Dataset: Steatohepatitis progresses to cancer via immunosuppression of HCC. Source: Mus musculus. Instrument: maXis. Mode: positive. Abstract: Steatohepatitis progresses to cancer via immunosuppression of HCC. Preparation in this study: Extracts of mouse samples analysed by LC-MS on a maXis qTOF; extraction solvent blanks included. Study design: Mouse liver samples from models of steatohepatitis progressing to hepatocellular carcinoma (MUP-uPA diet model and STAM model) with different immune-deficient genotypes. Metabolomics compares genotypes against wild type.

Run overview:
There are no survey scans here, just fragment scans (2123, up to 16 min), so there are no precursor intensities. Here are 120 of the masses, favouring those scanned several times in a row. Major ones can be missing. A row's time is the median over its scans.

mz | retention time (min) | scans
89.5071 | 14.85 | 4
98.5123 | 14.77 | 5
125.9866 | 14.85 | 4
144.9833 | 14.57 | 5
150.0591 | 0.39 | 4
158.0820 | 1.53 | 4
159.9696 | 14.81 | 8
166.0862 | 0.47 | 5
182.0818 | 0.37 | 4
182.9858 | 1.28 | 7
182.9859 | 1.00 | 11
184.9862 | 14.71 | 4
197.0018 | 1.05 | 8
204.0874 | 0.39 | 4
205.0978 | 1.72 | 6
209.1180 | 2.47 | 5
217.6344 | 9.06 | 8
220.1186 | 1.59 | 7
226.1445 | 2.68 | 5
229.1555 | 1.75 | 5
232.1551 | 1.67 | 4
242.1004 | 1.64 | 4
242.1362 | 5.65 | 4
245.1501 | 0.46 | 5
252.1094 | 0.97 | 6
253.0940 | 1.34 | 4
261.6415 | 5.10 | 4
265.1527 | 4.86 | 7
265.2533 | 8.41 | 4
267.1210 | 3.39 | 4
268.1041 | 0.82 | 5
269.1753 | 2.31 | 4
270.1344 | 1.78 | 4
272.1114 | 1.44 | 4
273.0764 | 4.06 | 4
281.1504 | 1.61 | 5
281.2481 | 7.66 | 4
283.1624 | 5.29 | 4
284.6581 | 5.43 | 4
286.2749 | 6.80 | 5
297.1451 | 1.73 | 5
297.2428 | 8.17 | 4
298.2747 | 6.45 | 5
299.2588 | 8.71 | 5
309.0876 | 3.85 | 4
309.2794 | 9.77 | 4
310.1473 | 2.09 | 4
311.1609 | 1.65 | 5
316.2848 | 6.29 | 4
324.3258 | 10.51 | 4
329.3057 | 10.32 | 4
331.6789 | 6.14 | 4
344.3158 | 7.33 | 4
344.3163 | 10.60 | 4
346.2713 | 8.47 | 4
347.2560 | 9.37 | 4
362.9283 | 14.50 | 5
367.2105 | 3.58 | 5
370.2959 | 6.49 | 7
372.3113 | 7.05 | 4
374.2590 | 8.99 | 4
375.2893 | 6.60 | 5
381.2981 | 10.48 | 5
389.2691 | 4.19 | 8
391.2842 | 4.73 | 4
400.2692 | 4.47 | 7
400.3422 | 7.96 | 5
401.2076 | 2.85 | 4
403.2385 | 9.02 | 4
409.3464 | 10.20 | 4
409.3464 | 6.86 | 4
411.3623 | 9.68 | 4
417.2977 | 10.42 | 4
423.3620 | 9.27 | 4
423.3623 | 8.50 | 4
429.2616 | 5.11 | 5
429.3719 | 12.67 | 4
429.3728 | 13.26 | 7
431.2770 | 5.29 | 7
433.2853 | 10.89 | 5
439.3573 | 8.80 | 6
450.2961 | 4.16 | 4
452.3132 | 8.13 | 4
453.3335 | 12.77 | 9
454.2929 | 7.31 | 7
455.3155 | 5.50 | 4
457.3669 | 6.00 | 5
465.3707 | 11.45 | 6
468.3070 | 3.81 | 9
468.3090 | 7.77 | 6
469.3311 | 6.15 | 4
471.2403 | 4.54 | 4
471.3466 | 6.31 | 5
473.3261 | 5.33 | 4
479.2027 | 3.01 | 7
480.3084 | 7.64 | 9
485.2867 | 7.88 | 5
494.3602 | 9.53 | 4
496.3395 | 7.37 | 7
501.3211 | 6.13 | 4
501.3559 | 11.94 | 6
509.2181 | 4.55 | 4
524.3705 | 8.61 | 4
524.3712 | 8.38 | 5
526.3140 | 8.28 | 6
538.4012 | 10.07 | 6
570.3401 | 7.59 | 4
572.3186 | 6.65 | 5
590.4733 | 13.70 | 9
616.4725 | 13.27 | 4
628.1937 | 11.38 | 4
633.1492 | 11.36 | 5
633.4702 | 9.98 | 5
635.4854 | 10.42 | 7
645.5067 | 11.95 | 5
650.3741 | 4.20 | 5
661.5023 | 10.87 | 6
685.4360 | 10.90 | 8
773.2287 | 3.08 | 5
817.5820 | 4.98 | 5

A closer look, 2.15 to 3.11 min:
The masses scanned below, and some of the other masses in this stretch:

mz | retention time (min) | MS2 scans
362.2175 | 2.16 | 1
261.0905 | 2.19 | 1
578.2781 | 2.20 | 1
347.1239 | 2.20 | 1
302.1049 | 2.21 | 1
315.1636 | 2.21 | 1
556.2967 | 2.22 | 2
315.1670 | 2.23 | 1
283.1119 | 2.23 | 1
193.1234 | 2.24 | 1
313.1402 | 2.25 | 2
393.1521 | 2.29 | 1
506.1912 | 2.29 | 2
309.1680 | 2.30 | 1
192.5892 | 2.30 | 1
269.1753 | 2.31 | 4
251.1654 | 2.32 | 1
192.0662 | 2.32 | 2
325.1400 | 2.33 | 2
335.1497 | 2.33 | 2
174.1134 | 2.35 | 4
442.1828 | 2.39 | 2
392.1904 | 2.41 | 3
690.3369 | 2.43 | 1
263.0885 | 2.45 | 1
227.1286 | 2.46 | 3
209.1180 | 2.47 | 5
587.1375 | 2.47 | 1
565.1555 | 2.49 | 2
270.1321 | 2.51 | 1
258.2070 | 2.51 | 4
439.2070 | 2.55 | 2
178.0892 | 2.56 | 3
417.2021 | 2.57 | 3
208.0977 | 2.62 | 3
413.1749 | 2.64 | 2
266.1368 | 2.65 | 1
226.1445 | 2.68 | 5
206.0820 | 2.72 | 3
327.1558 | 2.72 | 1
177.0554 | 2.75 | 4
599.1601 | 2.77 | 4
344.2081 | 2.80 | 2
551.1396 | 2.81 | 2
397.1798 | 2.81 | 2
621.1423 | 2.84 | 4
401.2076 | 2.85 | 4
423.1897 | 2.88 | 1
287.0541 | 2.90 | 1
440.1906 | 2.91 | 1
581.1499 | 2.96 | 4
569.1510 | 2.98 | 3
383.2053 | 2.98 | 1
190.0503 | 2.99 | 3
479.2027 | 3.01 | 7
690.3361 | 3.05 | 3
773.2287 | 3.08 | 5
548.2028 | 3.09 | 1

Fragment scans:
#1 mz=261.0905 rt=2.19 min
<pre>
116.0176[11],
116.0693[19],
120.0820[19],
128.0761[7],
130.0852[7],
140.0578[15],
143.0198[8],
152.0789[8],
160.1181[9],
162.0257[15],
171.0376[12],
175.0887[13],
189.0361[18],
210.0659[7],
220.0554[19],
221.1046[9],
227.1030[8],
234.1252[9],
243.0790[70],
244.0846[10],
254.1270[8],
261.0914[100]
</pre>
Losses from the precursor: H2O to 243.0790, H2S to 227.1030. By mass alone: 120.0820 C8H10N+. Commonly read as 120.0820 (phenylalanine immonium), though other structures fit. Tentative formulas, best first: C10H17N2O4S+ 0.14.

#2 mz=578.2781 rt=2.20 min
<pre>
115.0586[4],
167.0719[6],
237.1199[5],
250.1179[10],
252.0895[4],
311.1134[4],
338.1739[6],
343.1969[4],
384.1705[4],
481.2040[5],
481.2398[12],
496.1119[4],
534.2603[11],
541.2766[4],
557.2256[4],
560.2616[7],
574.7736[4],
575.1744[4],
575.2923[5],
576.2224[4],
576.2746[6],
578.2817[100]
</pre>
Ion C25H41N5NaO9+, likely [M+Na]+ of C25H41N5O9; structure open. Another ion of the same compound would help confirm this. (p = 0.77).
Peaks: 167.0719 C10H10NNa+• | 252.0895 C13H10N5O+

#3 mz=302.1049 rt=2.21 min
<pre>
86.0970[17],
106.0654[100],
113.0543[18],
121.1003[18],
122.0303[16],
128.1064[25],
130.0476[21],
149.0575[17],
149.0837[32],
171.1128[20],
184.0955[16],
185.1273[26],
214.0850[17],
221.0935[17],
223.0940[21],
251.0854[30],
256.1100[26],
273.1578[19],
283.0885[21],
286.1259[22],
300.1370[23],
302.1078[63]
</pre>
By mass alone: 106.0654 C7H8N+, 86.0970 C5H12N+. Commonly read as 86.0970 (leucine or isoleucine immonium), though other structures fit.

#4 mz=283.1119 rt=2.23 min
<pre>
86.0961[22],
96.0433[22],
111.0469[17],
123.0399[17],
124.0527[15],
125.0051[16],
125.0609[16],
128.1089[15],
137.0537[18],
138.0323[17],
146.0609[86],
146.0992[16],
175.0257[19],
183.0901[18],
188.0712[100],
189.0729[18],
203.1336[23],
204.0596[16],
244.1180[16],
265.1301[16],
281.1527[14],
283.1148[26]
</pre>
Losses from the precursor: C6H10O4 to 137.0537. By mass alone: 125.0609 C7H9O2+, 86.0961 C5H12N+. Commonly read as 86.0961 (leucine or isoleucine immonium), though other structures fit. Tentative formulas, best first: C13H19N2O3S+ 0.13.

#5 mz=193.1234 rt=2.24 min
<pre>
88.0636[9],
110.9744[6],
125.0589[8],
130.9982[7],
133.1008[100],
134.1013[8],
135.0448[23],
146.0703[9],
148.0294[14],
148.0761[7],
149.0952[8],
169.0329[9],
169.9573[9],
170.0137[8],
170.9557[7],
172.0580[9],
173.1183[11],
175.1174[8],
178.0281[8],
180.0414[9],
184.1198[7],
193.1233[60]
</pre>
Tentative composition C12H17O2+. (p = 0.64).
Possible structures for C12H16O2 [M+H]+ (probability): CC(=O)OC1CC2CC1C1CC=CC21: 0.18 | 8-tricyclo[5.2.1.02,6]dec-4-enyl acetate, CC(=O)OC1CC2CC1C1C=CCC21: 0.07 | other: 0.75
Peaks: 125.0589 C7H9O2+ (loss of C5H8) | 133.1008 C10H13+ (loss of C2H4O2) | 135.0448 C8H7O2+ (loss of C4H10) | 149.0952 C10H13O+ (loss of C2H4O) | 193.1233 C12H17O2+ precursor

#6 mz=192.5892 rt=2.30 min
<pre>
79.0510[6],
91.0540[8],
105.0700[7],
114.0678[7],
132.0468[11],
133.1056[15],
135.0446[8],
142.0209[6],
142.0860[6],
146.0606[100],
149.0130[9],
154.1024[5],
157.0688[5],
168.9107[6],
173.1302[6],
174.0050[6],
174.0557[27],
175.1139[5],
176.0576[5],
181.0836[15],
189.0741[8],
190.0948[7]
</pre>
Not annotated.

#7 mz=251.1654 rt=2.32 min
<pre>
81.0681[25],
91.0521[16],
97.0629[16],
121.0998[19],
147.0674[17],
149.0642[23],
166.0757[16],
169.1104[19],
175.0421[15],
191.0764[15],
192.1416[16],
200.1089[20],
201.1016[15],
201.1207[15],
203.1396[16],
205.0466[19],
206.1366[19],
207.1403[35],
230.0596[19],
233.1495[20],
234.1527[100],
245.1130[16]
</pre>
Tentative composition C15H23O3+. This scan alone may not settle the call. Some main peaks are unassigned, so the spectrum may be mixed.

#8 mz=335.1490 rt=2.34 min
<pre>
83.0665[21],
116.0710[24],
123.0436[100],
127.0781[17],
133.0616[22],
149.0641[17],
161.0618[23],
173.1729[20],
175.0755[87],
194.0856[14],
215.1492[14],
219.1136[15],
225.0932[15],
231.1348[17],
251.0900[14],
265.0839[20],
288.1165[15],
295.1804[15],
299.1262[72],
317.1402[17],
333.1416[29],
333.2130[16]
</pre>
Ion C18H23O6+, likely [M+H]+ of C18H22O6; structure open.

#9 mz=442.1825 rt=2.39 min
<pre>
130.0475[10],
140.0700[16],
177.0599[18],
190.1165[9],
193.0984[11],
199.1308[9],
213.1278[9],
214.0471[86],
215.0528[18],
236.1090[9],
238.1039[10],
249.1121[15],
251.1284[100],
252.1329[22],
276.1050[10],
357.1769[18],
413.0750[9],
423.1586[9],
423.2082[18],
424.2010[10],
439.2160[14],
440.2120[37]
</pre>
Not annotated.

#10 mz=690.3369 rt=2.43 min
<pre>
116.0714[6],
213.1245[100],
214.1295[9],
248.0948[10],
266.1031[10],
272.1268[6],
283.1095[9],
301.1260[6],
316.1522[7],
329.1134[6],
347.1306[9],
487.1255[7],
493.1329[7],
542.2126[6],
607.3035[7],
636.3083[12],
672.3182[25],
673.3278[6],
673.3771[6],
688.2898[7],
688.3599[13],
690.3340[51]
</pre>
Losses from the precursor: 3 H2O to 636.3083. By mass alone: 116.0714 C5H10NO2+.

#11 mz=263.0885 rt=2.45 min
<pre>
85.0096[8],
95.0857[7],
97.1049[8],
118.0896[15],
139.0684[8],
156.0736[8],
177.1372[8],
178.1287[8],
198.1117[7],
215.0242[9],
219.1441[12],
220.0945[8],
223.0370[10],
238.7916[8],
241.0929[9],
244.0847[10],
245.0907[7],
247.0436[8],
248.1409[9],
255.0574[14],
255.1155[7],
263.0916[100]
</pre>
Composition C12H16NaO5+; not identified further. Another ion of the same compound would help confirm this.

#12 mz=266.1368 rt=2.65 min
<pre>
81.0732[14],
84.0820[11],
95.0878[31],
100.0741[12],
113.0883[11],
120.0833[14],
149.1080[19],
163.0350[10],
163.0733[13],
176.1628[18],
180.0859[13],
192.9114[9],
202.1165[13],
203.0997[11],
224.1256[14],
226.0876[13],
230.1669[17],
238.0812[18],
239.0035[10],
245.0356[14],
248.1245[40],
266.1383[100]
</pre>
Composition C14H20NO4+; not identified further. This scan alone may not settle the call. Some main peaks are unassigned, so the spectrum may be mixed.

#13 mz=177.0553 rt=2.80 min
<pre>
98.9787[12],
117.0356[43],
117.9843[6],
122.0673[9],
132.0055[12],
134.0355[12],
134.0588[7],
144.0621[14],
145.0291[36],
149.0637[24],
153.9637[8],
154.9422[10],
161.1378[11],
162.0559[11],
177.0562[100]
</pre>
Ion C10H9O3+, likely [M+H]+ of C10H8O3; structure open.

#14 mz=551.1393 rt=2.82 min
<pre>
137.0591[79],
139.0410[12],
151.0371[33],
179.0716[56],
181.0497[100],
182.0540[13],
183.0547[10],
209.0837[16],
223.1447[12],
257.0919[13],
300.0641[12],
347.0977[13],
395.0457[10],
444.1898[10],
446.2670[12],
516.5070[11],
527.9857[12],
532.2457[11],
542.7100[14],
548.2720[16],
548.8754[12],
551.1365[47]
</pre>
Tentative composition C25H27O14+. (p = 0.60).
Peaks: 137.0591 C8H9O2+ | 179.0716 C10H11O3+ | 181.0497 C9H9O4+ | 300.0641 C16H12O6+• | 347.0977 C14H19O10+ | 395.0457 C13H15O14+ (loss of C12H12) | 551.1365 C25H27O14+ precursor

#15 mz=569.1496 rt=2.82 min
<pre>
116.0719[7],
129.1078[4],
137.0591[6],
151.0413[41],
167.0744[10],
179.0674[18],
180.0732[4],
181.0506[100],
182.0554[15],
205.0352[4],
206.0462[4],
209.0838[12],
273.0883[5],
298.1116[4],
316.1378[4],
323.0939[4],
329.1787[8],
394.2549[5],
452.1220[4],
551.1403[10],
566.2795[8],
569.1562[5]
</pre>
Tentative composition C25H29O15+. This scan alone may not settle the call. (p = 0.78).
Peaks: 137.0591 C8H9O2+ | 181.0506 C9H9O4+ | 205.0352 C7H9O7+ | 323.0939 C19H15O5+ | 551.1403 C25H27O14+ (loss of H2O) | 569.1562 C25H29O15+ precursor

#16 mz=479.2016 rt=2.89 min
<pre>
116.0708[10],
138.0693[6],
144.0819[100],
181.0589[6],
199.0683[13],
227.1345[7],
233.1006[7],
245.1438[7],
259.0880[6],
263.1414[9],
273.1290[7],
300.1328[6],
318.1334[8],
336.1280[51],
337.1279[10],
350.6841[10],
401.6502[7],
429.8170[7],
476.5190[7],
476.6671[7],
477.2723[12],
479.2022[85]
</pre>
By mass alone: 144.0819 C10H10N+, 116.0708 C5H10NO2+.

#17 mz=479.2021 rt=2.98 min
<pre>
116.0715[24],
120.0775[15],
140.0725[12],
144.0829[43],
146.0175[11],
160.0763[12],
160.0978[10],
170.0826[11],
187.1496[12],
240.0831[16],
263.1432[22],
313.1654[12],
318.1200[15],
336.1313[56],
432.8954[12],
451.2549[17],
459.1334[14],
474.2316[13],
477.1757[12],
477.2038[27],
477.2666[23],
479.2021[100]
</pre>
By mass alone: 160.0978 C7H14NO3+, 116.0715 C5H10NO2+.

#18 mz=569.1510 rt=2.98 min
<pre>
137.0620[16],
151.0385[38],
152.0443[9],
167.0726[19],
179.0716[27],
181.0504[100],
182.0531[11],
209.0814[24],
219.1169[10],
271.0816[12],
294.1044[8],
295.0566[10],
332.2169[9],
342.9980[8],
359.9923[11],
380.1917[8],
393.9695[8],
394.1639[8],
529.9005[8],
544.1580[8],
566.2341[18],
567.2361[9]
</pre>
Tentative composition C25H29O15+. (p = 0.84).
Peaks: 151.0385 C8H7O3+ | 179.0716 C10H11O3+ | 181.0504 C9H9O4+ | 209.0814 C11H13O4+ | 219.1169 C17H15+ | 271.0816 C12H15O7+

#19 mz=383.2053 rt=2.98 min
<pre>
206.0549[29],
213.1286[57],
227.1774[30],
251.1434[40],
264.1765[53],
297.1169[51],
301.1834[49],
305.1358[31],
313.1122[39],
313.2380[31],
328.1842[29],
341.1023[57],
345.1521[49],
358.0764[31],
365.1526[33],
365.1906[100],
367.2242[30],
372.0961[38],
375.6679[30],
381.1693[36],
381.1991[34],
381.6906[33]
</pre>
No confident match or formula.

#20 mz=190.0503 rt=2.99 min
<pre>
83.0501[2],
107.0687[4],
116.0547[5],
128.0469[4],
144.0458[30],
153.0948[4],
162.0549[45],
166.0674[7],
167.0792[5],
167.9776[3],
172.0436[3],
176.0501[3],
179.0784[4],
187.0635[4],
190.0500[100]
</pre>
Composition C10H8NO3+; not identified further. This scan alone may not settle the call.

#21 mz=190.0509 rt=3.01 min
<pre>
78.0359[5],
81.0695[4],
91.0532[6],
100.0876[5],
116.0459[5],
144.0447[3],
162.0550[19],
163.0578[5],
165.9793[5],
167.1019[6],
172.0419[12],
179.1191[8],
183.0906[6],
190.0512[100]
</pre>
Composition C10H8NO3+; not identified further. This scan alone may not settle the call.

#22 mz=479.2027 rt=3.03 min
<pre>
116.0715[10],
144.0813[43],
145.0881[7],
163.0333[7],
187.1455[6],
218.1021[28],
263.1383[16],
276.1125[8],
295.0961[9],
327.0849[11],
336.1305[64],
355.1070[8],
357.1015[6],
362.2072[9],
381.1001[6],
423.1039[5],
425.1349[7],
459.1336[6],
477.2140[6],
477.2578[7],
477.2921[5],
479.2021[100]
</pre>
By mass alone: 144.0813 C10H10N+, 116.0715 C5H10NO2+.

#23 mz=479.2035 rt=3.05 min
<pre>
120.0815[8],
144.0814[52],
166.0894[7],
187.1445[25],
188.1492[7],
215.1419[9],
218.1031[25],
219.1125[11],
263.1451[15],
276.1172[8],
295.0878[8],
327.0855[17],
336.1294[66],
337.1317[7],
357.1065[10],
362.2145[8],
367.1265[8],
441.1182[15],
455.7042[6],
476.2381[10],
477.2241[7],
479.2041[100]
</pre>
By mass alone: 144.0814 C10H10N+, 120.0815 C8H10N+.

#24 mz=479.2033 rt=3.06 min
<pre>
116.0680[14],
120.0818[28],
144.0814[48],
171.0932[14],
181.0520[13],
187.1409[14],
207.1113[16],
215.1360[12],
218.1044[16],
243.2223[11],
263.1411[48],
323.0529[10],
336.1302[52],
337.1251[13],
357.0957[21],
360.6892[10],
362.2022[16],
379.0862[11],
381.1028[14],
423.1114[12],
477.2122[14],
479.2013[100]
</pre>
By mass alone: 144.0814 C10H10N+, 120.0818 C8H10N+. Commonly read as 120.0818 (phenylalanine immonium), though other structures fit.

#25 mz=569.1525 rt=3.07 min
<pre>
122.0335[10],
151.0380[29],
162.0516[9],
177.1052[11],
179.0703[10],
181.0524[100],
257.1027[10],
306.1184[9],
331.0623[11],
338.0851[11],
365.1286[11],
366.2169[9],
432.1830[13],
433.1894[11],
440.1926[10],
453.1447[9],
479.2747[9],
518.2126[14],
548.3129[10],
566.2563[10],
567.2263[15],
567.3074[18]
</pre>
Tentative composition C25H29O15+. This scan alone may not settle the call. Some main peaks are unassigned, so the spectrum may be mixed.

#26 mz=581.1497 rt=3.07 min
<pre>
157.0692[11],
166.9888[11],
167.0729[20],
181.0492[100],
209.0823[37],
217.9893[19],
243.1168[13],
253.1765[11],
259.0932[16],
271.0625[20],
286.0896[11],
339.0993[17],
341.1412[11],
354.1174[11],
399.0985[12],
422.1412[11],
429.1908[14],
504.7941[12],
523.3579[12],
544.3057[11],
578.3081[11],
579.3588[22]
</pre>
Tentative composition C26H29O15+. (p = 0.63).
Peaks: 181.0492 C9H9O4+ | 209.0823 C11H13O4+ | 243.1168 C19H15+ | 271.0625 C15H11O5+ | 341.1412 C20H21O5+

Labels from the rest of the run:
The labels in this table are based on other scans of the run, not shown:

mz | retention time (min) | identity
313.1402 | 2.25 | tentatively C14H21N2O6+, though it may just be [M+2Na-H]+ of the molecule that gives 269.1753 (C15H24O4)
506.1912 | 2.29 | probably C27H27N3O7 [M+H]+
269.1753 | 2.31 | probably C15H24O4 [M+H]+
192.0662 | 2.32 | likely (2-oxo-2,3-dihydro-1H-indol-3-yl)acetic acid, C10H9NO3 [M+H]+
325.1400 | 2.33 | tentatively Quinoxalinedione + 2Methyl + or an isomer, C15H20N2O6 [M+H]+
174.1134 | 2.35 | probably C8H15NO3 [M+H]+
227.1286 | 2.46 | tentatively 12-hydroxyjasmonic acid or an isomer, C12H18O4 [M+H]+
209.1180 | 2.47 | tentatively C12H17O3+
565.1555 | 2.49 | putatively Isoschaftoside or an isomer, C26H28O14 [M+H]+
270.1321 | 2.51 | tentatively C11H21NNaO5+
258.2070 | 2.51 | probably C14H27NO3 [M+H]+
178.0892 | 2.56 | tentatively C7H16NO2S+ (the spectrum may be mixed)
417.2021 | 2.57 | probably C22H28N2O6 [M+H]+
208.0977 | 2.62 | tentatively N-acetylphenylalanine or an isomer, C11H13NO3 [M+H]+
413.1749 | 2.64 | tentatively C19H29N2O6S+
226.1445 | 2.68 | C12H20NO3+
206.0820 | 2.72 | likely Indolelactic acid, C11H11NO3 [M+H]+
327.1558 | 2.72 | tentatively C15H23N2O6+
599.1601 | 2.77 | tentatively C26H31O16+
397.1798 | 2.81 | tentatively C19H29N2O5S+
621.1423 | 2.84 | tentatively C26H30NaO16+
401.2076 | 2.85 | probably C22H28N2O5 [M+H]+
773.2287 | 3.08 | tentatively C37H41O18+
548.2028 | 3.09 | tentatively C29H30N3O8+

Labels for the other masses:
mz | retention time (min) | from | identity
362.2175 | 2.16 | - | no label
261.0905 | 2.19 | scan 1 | no label
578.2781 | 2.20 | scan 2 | probably C25H41N5O9 [M+Na]+
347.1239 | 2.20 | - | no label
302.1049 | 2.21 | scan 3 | no label
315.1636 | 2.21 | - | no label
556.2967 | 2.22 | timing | probably [M+H]+ of the molecule that gives 578.2781 (C25H41N5O9)
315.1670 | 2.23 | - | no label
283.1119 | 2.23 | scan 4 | no label
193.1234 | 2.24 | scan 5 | tentatively C12H17O2+
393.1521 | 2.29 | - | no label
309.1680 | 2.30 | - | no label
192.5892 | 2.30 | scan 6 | no label
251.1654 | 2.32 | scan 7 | tentatively C15H23O3+ (the spectrum may be mixed)
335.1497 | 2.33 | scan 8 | probably C18H22O6 [M+H]+
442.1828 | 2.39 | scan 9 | no label
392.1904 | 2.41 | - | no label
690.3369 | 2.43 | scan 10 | no label
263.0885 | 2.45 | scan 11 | probably C12H16NaO5+
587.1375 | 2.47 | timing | probably [M+Na]+ of the molecule that gives 565.1555 (putatively Isoschaftoside or an isomer)
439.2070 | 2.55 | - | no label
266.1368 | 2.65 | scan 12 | probably C14H20NO4+ (the spectrum may be mixed)
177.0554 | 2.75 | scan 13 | probably C10H8O3 [M+H]+
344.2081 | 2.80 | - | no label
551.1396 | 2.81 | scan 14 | tentatively C25H27O14+
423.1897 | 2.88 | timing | probably [M+Na]+ of the molecule that gives 401.2076 (C22H28N2O5)
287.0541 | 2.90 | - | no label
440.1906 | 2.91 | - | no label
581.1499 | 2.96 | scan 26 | tentatively C26H29O15+
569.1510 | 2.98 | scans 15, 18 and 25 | tentatively C25H29O15+
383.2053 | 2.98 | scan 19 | no label
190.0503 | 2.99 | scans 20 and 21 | probably C10H8NO3+
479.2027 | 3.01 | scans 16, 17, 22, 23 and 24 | no label
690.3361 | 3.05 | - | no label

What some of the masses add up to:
- At 2.20 min, 2 masses probably come from one molecule, C25H41N5O9: 578.2781 [M+Na]+ and 556.2967 [M+H]+.
- At 2.49 min, 2 masses probably come from one molecule, putatively Isoschaftoside or an isomer (C26H28O14): 565.1555 [M+H]+ and 587.1375 [M+Na]+.
- At 2.85 min, 2 masses probably come from one molecule, C22H28N2O5: 401.2076 [M+H]+ and 423.1897 [M+Na]+.